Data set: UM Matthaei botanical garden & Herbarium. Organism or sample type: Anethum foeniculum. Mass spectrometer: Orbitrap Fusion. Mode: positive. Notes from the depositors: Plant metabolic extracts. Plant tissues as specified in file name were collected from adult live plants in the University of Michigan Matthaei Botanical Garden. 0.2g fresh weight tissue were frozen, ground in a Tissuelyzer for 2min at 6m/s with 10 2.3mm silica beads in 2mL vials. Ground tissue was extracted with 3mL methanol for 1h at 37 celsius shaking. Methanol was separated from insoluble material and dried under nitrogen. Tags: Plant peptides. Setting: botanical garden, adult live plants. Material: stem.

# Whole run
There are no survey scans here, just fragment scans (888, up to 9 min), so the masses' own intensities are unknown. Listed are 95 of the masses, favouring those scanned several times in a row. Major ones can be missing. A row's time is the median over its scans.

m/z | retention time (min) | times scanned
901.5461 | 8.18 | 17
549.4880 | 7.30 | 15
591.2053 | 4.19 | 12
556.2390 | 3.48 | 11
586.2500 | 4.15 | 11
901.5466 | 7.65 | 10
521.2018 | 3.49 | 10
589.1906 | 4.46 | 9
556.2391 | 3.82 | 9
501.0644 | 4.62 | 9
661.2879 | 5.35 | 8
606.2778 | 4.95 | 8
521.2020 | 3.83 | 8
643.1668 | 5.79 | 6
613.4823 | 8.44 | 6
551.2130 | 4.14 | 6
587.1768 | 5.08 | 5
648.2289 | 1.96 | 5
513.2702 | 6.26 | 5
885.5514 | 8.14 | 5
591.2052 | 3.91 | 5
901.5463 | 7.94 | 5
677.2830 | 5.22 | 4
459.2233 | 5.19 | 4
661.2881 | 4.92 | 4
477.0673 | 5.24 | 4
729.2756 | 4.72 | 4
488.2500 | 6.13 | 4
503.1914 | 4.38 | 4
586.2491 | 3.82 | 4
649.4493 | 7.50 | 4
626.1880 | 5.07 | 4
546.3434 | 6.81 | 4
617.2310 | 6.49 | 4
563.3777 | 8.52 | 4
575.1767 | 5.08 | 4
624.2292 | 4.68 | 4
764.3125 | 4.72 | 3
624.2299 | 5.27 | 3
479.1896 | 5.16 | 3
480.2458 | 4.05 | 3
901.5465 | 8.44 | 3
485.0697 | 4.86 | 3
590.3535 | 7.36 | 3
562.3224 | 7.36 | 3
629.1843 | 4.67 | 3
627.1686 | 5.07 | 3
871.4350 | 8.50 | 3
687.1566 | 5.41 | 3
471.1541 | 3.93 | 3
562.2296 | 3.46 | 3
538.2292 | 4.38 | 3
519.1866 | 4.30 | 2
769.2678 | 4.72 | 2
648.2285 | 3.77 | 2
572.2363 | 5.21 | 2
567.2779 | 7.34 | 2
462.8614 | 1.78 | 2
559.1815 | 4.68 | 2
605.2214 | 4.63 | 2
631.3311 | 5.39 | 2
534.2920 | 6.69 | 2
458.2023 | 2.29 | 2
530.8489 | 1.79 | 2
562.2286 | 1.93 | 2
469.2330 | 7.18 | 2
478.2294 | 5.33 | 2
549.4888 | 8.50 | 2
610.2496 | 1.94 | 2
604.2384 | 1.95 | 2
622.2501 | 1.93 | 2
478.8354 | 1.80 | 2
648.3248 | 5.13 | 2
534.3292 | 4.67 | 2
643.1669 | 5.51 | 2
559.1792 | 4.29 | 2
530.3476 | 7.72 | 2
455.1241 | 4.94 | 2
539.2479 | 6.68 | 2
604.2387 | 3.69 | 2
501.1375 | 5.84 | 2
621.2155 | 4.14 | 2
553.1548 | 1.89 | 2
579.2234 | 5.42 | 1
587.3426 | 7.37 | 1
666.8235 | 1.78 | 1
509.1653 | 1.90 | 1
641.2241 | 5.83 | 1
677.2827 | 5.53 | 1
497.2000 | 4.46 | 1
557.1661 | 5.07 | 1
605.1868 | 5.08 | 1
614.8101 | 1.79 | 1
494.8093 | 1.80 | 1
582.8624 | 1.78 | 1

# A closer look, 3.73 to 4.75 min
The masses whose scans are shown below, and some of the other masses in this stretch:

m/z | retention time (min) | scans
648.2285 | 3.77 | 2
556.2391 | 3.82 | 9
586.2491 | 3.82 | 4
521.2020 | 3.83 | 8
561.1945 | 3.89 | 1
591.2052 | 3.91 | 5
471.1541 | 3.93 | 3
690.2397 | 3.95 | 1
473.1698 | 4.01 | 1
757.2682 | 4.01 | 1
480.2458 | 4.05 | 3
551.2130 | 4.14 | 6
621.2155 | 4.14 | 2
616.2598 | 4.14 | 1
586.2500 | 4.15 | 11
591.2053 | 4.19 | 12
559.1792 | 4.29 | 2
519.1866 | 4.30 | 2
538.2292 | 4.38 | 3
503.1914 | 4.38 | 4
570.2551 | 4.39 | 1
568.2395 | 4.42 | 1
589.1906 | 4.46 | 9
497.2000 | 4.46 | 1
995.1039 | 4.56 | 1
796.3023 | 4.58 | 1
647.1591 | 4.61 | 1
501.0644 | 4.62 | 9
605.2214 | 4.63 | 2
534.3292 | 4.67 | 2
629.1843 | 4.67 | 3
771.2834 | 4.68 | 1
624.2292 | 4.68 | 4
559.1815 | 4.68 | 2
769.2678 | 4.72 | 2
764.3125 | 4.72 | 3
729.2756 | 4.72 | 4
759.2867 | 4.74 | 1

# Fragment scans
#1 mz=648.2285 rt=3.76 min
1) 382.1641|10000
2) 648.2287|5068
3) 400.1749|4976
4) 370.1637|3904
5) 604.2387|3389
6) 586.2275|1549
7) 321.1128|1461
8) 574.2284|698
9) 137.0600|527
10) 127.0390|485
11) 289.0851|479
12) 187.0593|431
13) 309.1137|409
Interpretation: Best ion formula, uncertain: C31H38NO14+. (p = 0.64).
Fragment ions:
  m/z 648.2287 precursor
  m/z 604.2387 C30H38NO12+ (CO2 lost)
  m/z 586.2275 C30H36NO11+ (CH2O3 lost)
  m/z 574.2284 C29H36NO11+ (C2H2O3 lost)
  m/z 400.1749 C22H26NO6+
  m/z 382.1641 C22H24NO5+
  m/z 370.1637 C21H24NO5+
  m/z 321.1128 C20H17O4+
  m/z 309.1137 C19H17O4+
  m/z 289.0851 C19H13O3+
  m/z 137.0600 C8H9O2+
  m/z 127.0390 C6H7O3+

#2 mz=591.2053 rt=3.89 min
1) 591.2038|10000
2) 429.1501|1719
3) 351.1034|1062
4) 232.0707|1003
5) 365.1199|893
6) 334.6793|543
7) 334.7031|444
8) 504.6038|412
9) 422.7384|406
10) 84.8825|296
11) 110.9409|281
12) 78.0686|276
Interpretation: Best ion formula, uncertain: C27H36NaO13+. A better scan would help confirm this.

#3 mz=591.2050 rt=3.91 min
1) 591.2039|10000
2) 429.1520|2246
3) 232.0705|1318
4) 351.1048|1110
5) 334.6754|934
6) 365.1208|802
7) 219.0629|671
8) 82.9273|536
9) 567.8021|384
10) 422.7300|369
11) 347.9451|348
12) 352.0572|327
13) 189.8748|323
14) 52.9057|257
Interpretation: [M+Na]+ of C27H36O13; a weak lead is Citrusin B, COc1cc(C(O)C(CO)Oc2c(OC)cc(C=CCO)cc2OC)ccc1OC1OC(CO)C(O)C(O)C1O or something close to it. (p = 0.51).
Ranked candidates for C27H36O13 [M+Na]+:
  Citrusin B, COc1cc(C(O)C(CO)Oc2c(OC)cc(C=CCO)cc2OC)ccc1OC1OC(CO)C(O)C(O)C1O (37%)
  Guaiacylglycerol beta-sinapyl ether 7-O-glucoside, COc1cc(C(OC2OC(CO)C(O)C(O)C2O)C(CO)Oc2c(OC)cc(C=CCO)cc2OC)ccc1O (3%)
  something else (60%)
Fragment ions:
  m/z 591.2039 precursor
  m/z 429.1520 C21H26NaO8+
  m/z 365.1208 C16H22NaO8+
  m/z 351.1048 C15H20NaO8+
  m/z 232.0705 C11H13NaO4+•
  m/z 219.0629 C10H12NaO4+

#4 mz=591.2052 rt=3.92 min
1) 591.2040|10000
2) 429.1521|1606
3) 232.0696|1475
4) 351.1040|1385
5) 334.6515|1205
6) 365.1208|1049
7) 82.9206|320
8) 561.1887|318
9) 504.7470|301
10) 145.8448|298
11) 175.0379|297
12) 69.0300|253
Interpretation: [M+Na]+ of C27H36O13; a weak lead is Citrusin B, COc1cc(C(O)C(CO)Oc2c(OC)cc(C=CCO)cc2OC)ccc1OC1OC(CO)C(O)C(O)C1O or something close to it. (p = 0.57). Class: Lignan glycosides.
Fragment ions:
  m/z 591.2040 precursor
  m/z 429.1521 C21H26NaO8+
  m/z 365.1208 C16H22NaO8+
  m/z 351.1040 C15H20NaO8+
  m/z 232.0696 C11H13NaO4+•

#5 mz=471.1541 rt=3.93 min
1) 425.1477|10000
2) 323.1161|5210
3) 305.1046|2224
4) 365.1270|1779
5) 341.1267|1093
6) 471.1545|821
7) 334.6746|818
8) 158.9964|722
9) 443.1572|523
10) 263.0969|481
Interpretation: Candidate ion formulas, none certain: C18H31O12S+, score 0.24; C19H27N4O8S+, score 0.19. Losses from the precursor: CH2O2 to 425.1477.

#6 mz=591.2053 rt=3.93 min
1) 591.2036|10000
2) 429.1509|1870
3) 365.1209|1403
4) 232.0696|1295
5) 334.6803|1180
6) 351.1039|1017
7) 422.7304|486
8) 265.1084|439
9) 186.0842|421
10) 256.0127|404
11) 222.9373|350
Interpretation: [M+Na]+ of C27H36O13; a weak lead is Citrusin B, COc1cc(C(O)C(CO)Oc2c(OC)cc(C=CCO)cc2OC)ccc1OC1OC(CO)C(O)C(O)C1O or something close to it. (p = 0.51).
Ranked candidates for C27H36O13 [M+Na]+:
  Citrusin B, COc1cc(C(O)C(CO)Oc2c(OC)cc(C=CCO)cc2OC)ccc1OC1OC(CO)C(O)C(O)C1O (37%)
  Guaiacylglycerol beta-sinapyl ether 7-O-glucoside, COc1cc(C(OC2OC(CO)C(O)C(O)C2O)C(CO)Oc2c(OC)cc(C=CCO)cc2OC)ccc1O (3%)
  something else (60%)
Fragment ions:
  m/z 591.2036 precursor
  m/z 429.1509 C21H26NaO8+
  m/z 365.1209 C16H22NaO8+
  m/z 351.1039 C15H20NaO8+
  m/z 265.1084 C14H17O5+

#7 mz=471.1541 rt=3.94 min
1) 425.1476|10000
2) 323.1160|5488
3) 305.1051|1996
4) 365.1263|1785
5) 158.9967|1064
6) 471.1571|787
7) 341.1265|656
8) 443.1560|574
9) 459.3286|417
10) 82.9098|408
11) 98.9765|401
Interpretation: Candidate ion formulas, none certain: C19H27N4O8S+, score 0.20. Losses from the precursor: CH2O2 to 425.1476.

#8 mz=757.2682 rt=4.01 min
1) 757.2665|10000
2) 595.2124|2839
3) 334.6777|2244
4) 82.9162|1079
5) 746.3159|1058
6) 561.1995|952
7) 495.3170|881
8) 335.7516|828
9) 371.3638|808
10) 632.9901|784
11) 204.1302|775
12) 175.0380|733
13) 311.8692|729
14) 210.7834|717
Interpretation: Ion formula C36H46NaO16+; adduct and structure open. Another ion of the same compound would help confirm this.

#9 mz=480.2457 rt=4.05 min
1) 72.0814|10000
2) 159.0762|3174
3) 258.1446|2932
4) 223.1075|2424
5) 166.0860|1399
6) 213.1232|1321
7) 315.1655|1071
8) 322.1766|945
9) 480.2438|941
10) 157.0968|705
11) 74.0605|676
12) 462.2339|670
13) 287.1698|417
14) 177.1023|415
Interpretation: Best ion formula, uncertain: C22H34N5O7+. (p = 0.51).
Fragment ions:
  m/z 480.2438 precursor
  m/z 462.2339 C22H32N5O6+ (H2O lost)
  m/z 322.1766 C16H24N3O4+
  m/z 315.1655 C13H23N4O5+
  m/z 258.1446 C11H20N3O4+
  m/z 223.1075 C11H15N2O3+
  m/z 213.1232 C10H17N2O3+
  m/z 177.1023 C10H13N2O+
  m/z 166.0860 C9H12NO2+
  m/z 159.0762 C6H11N2O3+
  m/z 157.0968 C7H13N2O2+
  m/z 74.0605 C3H8NO+
  m/z 72.0814 C4H10N+

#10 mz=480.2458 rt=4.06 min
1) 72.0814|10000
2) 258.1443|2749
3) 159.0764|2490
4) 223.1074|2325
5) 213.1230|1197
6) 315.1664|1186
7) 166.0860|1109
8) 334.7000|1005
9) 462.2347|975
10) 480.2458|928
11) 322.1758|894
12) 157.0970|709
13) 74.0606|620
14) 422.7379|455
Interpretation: Best ion formula, uncertain: C22H34N5O7+. (p = 0.51).
Fragment ions:
  m/z 480.2458 precursor
  m/z 462.2347 C22H32N5O6+ (H2O lost)
  m/z 322.1758 C16H24N3O4+
  m/z 315.1664 C13H23N4O5+
  m/z 258.1443 C11H20N3O4+
  m/z 223.1074 C11H15N2O3+
  m/z 213.1230 C10H17N2O3+
  m/z 166.0860 C9H12NO2+
  m/z 159.0764 C6H11N2O3+
  m/z 157.0970 C7H13N2O2+
  m/z 74.0606 C3H8NO+
  m/z 72.0814 C4H10N+

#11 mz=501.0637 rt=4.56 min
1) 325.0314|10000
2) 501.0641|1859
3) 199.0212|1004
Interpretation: [M+Na]+ of C21H18O13; probably Quercetin-3-O-glucuronide, O=C(O)C1OC(Oc2c(-c3ccc(O)c(O)c3)oc3cc(O)cc(O)c3c2=O)C(O)C(O)C1O or a near isomer. (p = 0.84).
Fragment ions:
  m/z 501.0641 precursor
  m/z 325.0314 C15H10NaO7+
  m/z 199.0212 C6H8NaO6+

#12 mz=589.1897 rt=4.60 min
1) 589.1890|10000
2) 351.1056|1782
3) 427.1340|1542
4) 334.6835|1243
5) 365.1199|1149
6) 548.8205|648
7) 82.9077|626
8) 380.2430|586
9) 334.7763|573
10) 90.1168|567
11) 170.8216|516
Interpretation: Best ion formula, uncertain: C27H34NaO13+.

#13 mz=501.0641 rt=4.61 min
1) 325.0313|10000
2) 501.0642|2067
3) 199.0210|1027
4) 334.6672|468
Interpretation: [M+Na]+ of C21H18O13; probably Quercetin-3-O-glucuronide, O=C(O)C1OC(Oc2c(-c3ccc(O)c(O)c3)oc3cc(O)cc(O)c3c2=O)C(O)C(O)C1O or a near isomer. (p = 0.83). Class: Flavonoids.
Fragment ions:
  m/z 501.0642 precursor
  m/z 325.0313 C15H10NaO7+
  m/z 199.0210 C6H8NaO6+

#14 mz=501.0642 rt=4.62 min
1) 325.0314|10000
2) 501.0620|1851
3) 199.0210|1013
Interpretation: [M+Na]+ of C21H18O13; probably Quercetin-3-O-glucuronide, O=C(O)C1OC(Oc2c(-c3ccc(O)c(O)c3)oc3cc(O)cc(O)c3c2=O)C(O)C(O)C1O or a near isomer. (p = 0.84). Class: Flavonoids.
Fragment ions:
  m/z 501.0620 precursor
  m/z 325.0314 C15H10NaO7+
  m/z 199.0210 C6H8NaO6+

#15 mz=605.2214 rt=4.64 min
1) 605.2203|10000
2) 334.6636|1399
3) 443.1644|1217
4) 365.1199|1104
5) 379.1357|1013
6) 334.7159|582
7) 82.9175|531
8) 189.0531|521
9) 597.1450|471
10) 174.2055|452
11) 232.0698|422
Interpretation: Best ion formula, uncertain: C28H38NaO13+.

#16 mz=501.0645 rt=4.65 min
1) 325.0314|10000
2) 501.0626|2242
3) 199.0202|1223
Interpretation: Ion formula C21H18NaO13+; adduct and structure open. A better scan would help confirm this. (p = 0.96).
Fragment ions:
  m/z 501.0626 precursor
  m/z 325.0314 C15H10NaO7+

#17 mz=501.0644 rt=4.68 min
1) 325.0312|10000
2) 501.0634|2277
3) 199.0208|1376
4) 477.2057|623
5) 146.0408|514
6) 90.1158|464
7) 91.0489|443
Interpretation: Best ion formula, uncertain: C21H18NaO13+. (p = 0.85).
Ranked candidates for C21H18O13 [M+Na]+:
  O=C(O)C1OC(Oc2c(O)cc(O)c3c(=O)c(O)c(-c4ccc(O)cc4)oc23)C(O)C(O)C1O (20%)
  something else (80%)
Fragment ions:
  m/z 501.0634 precursor
  m/z 325.0312 C15H10NaO7+
  m/z 199.0208 C6H8NaO6+

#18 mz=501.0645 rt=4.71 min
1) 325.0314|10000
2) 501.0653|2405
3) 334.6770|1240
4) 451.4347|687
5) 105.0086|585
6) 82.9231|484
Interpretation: Best ion formula, uncertain: C21H18NaO13+. (p = 0.86).
Ranked candidates for C21H18O13 [M+Na]+:
  O=C(O)C1OC(Oc2c(O)cc(O)c3c(=O)c(O)c(-c4ccc(O)cc4)oc23)C(O)C(O)C1O (15%)
  something else (85%)
Fragment ions:
  m/z 501.0653 precursor
  m/z 325.0314 C15H10NaO7+

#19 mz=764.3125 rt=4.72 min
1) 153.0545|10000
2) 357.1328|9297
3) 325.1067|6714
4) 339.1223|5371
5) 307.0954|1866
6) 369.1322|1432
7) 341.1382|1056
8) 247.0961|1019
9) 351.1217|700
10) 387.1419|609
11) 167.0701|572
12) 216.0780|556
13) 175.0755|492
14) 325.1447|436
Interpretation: [M+NH4]+ of C37H46O16; a weak lead is COc1cc(C(O)C(CO)Oc2c(OC)cc(C3Oc4c(OC)cc(C=CCO)cc4C3COC3OC(CO)C(O)C(O)C3O)cc2OC)ccc1O or something close to it. (p = 0.50). Class: 2-arylbenzofuran flavonoids.
Ranked candidates for C37H46O16 [M+NH4]+:
  COc1cc(C(O)C(CO)Oc2c(OC)cc(C3Oc4c(OC)cc(C=CCO)cc4C3COC3OC(CO)C(O)C(O)C3O)cc2OC)ccc1O (13%)
  COc1cc(C(O)C(CO)Oc2c(OC)cc(C3Oc4c(OC)cc(C=CCO)cc4C3CO)cc2OC)ccc1OC1OC(CO)C(O)C(O)C1O (in silico) (3%)
  something else (84%)
Fragment ions:
  m/z 369.1322 C21H21O6+
  m/z 357.1328 C20H21O6+
  m/z 351.1217 C21H19O5+
  m/z 341.1382 C20H21O5+
  m/z 339.1223 C20H19O5+
  m/z 325.1447 C20H21O4+
  m/z 325.1067 C19H17O5+
  m/z 307.0954 C19H15O4+
  m/z 247.0961 C14H15O4+
  m/z 175.0755 C11H11O2+
  m/z 167.0701 C9H11O3+
  m/z 153.0545 C8H9O3+

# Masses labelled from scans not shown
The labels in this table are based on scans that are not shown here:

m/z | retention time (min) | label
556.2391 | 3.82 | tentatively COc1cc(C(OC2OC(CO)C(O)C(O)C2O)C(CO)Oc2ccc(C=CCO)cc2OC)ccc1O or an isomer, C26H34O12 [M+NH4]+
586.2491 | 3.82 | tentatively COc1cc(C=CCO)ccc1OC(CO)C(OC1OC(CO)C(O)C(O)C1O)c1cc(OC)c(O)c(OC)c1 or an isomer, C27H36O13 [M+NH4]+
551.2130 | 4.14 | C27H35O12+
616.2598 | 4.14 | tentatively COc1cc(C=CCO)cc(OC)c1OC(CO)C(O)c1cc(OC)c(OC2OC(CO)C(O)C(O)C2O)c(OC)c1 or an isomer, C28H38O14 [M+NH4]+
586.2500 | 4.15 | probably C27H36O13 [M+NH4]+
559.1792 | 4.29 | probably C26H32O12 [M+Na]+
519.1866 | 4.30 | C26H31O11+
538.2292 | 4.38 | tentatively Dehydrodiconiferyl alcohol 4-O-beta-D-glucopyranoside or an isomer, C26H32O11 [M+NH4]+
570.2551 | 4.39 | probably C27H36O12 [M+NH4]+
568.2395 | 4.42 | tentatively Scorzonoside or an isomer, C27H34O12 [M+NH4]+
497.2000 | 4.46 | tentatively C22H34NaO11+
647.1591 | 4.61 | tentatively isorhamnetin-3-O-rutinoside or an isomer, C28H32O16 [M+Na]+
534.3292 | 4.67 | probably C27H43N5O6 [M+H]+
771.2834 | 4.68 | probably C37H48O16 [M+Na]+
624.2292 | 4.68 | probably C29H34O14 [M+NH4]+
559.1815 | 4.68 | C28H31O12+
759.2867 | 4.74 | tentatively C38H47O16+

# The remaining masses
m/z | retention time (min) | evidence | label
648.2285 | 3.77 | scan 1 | tentatively C31H38NO14+
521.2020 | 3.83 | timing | probably [M+H-H2O]+ of the molecule that gives 556.2391 (C26H34O12)
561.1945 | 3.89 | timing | probably [M+Na]+ of the molecule that gives 556.2391 (C26H34O12)
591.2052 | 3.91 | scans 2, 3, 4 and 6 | tentatively Citrusin B or an isomer, C27H36O13 [M+Na]+
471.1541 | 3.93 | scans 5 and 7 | unknown
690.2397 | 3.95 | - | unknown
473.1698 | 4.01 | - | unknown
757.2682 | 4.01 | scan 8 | probably C36H46NaO16+
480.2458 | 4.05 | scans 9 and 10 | tentatively C22H34N5O7+
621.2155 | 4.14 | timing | probably [M+Na]+ of the molecule that gives 616.2598 (C28H38O14)
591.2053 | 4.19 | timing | probably [M+Na]+ of the molecule that gives 586.2500 (C27H36O13)
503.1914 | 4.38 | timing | probably [M+H-H2O]+ of the molecule that gives 538.2292 (C26H32O11)
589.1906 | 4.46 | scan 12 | tentatively C27H34NaO13+
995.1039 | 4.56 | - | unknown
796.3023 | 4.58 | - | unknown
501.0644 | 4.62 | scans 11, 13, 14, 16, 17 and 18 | likely Quercetin-3-O-glucuronide or an isomer, C21H18O13 [M+Na]+
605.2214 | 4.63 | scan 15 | tentatively C28H38NaO13+
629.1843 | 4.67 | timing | probably [M+Na]+ of the molecule that gives 624.2292 (C29H34O14)
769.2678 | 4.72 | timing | probably [M+Na]+ of the molecule that gives 764.3125 (C37H46O16)
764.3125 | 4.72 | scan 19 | tentatively COc1cc(C(O)C(CO)Oc2c(OC)cc(C3Oc4c(OC)cc(C=CCO)cc4C3COC3OC(CO)C(O)C(O)C3O)cc2OC)ccc1O or an isomer, C37H46O16 [M+NH4]+
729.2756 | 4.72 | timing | probably [M+H-H2O]+ of the molecule that gives 764.3125 (C37H46O16)

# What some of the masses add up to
- At 3.82 min, 3 masses probably come from one molecule, tentatively COc1cc(C(OC2OC(CO)C(O)C(O)C2O)C(CO)Oc2ccc(C=CCO)cc2OC)ccc1O or an isomer (C26H34O12): 556.2391 [M+NH4]+, 561.1945 [M+Na]+ and 521.2020 [M+H-H2O]+.
- At 4.14 min, 2 masses probably come from one molecule, tentatively COc1cc(C=CCO)cc(OC)c1OC(CO)C(O)c1cc(OC)c(OC2OC(CO)C(O)C(O)C2O)c(OC)c1 or an isomer (C28H38O14): 616.2598 [M+NH4]+ and 621.2155 [M+Na]+.
- At 4.15 min, 2 masses probably come from one molecule, C27H36O13: 586.2500 [M+NH4]+ and 591.2053 [M+Na]+.
- At 4.38 min, 2 masses probably come from one molecule, tentatively Dehydrodiconiferyl alcohol 4-O-beta-D-glucopyranoside or an isomer (C26H32O11): 538.2292 [M+NH4]+ and 503.1914 [M+H-H2O]+.
- At 4.68 min, 2 masses probably come from one molecule, C29H34O14: 624.2292 [M+NH4]+ and 629.1843 [M+Na]+.
- At 4.72 min, 3 masses probably come from one molecule, tentatively COc1cc(C(O)C(CO)Oc2c(OC)cc(C3Oc4c(OC)cc(C=CCO)cc4C3COC3OC(CO)C(O)C(O)C3O)cc2OC)ccc1O or an isomer (C37H46O16): 764.3125 [M+NH4]+, 769.2678 [M+Na]+ and 729.2756 [M+H-H2O]+.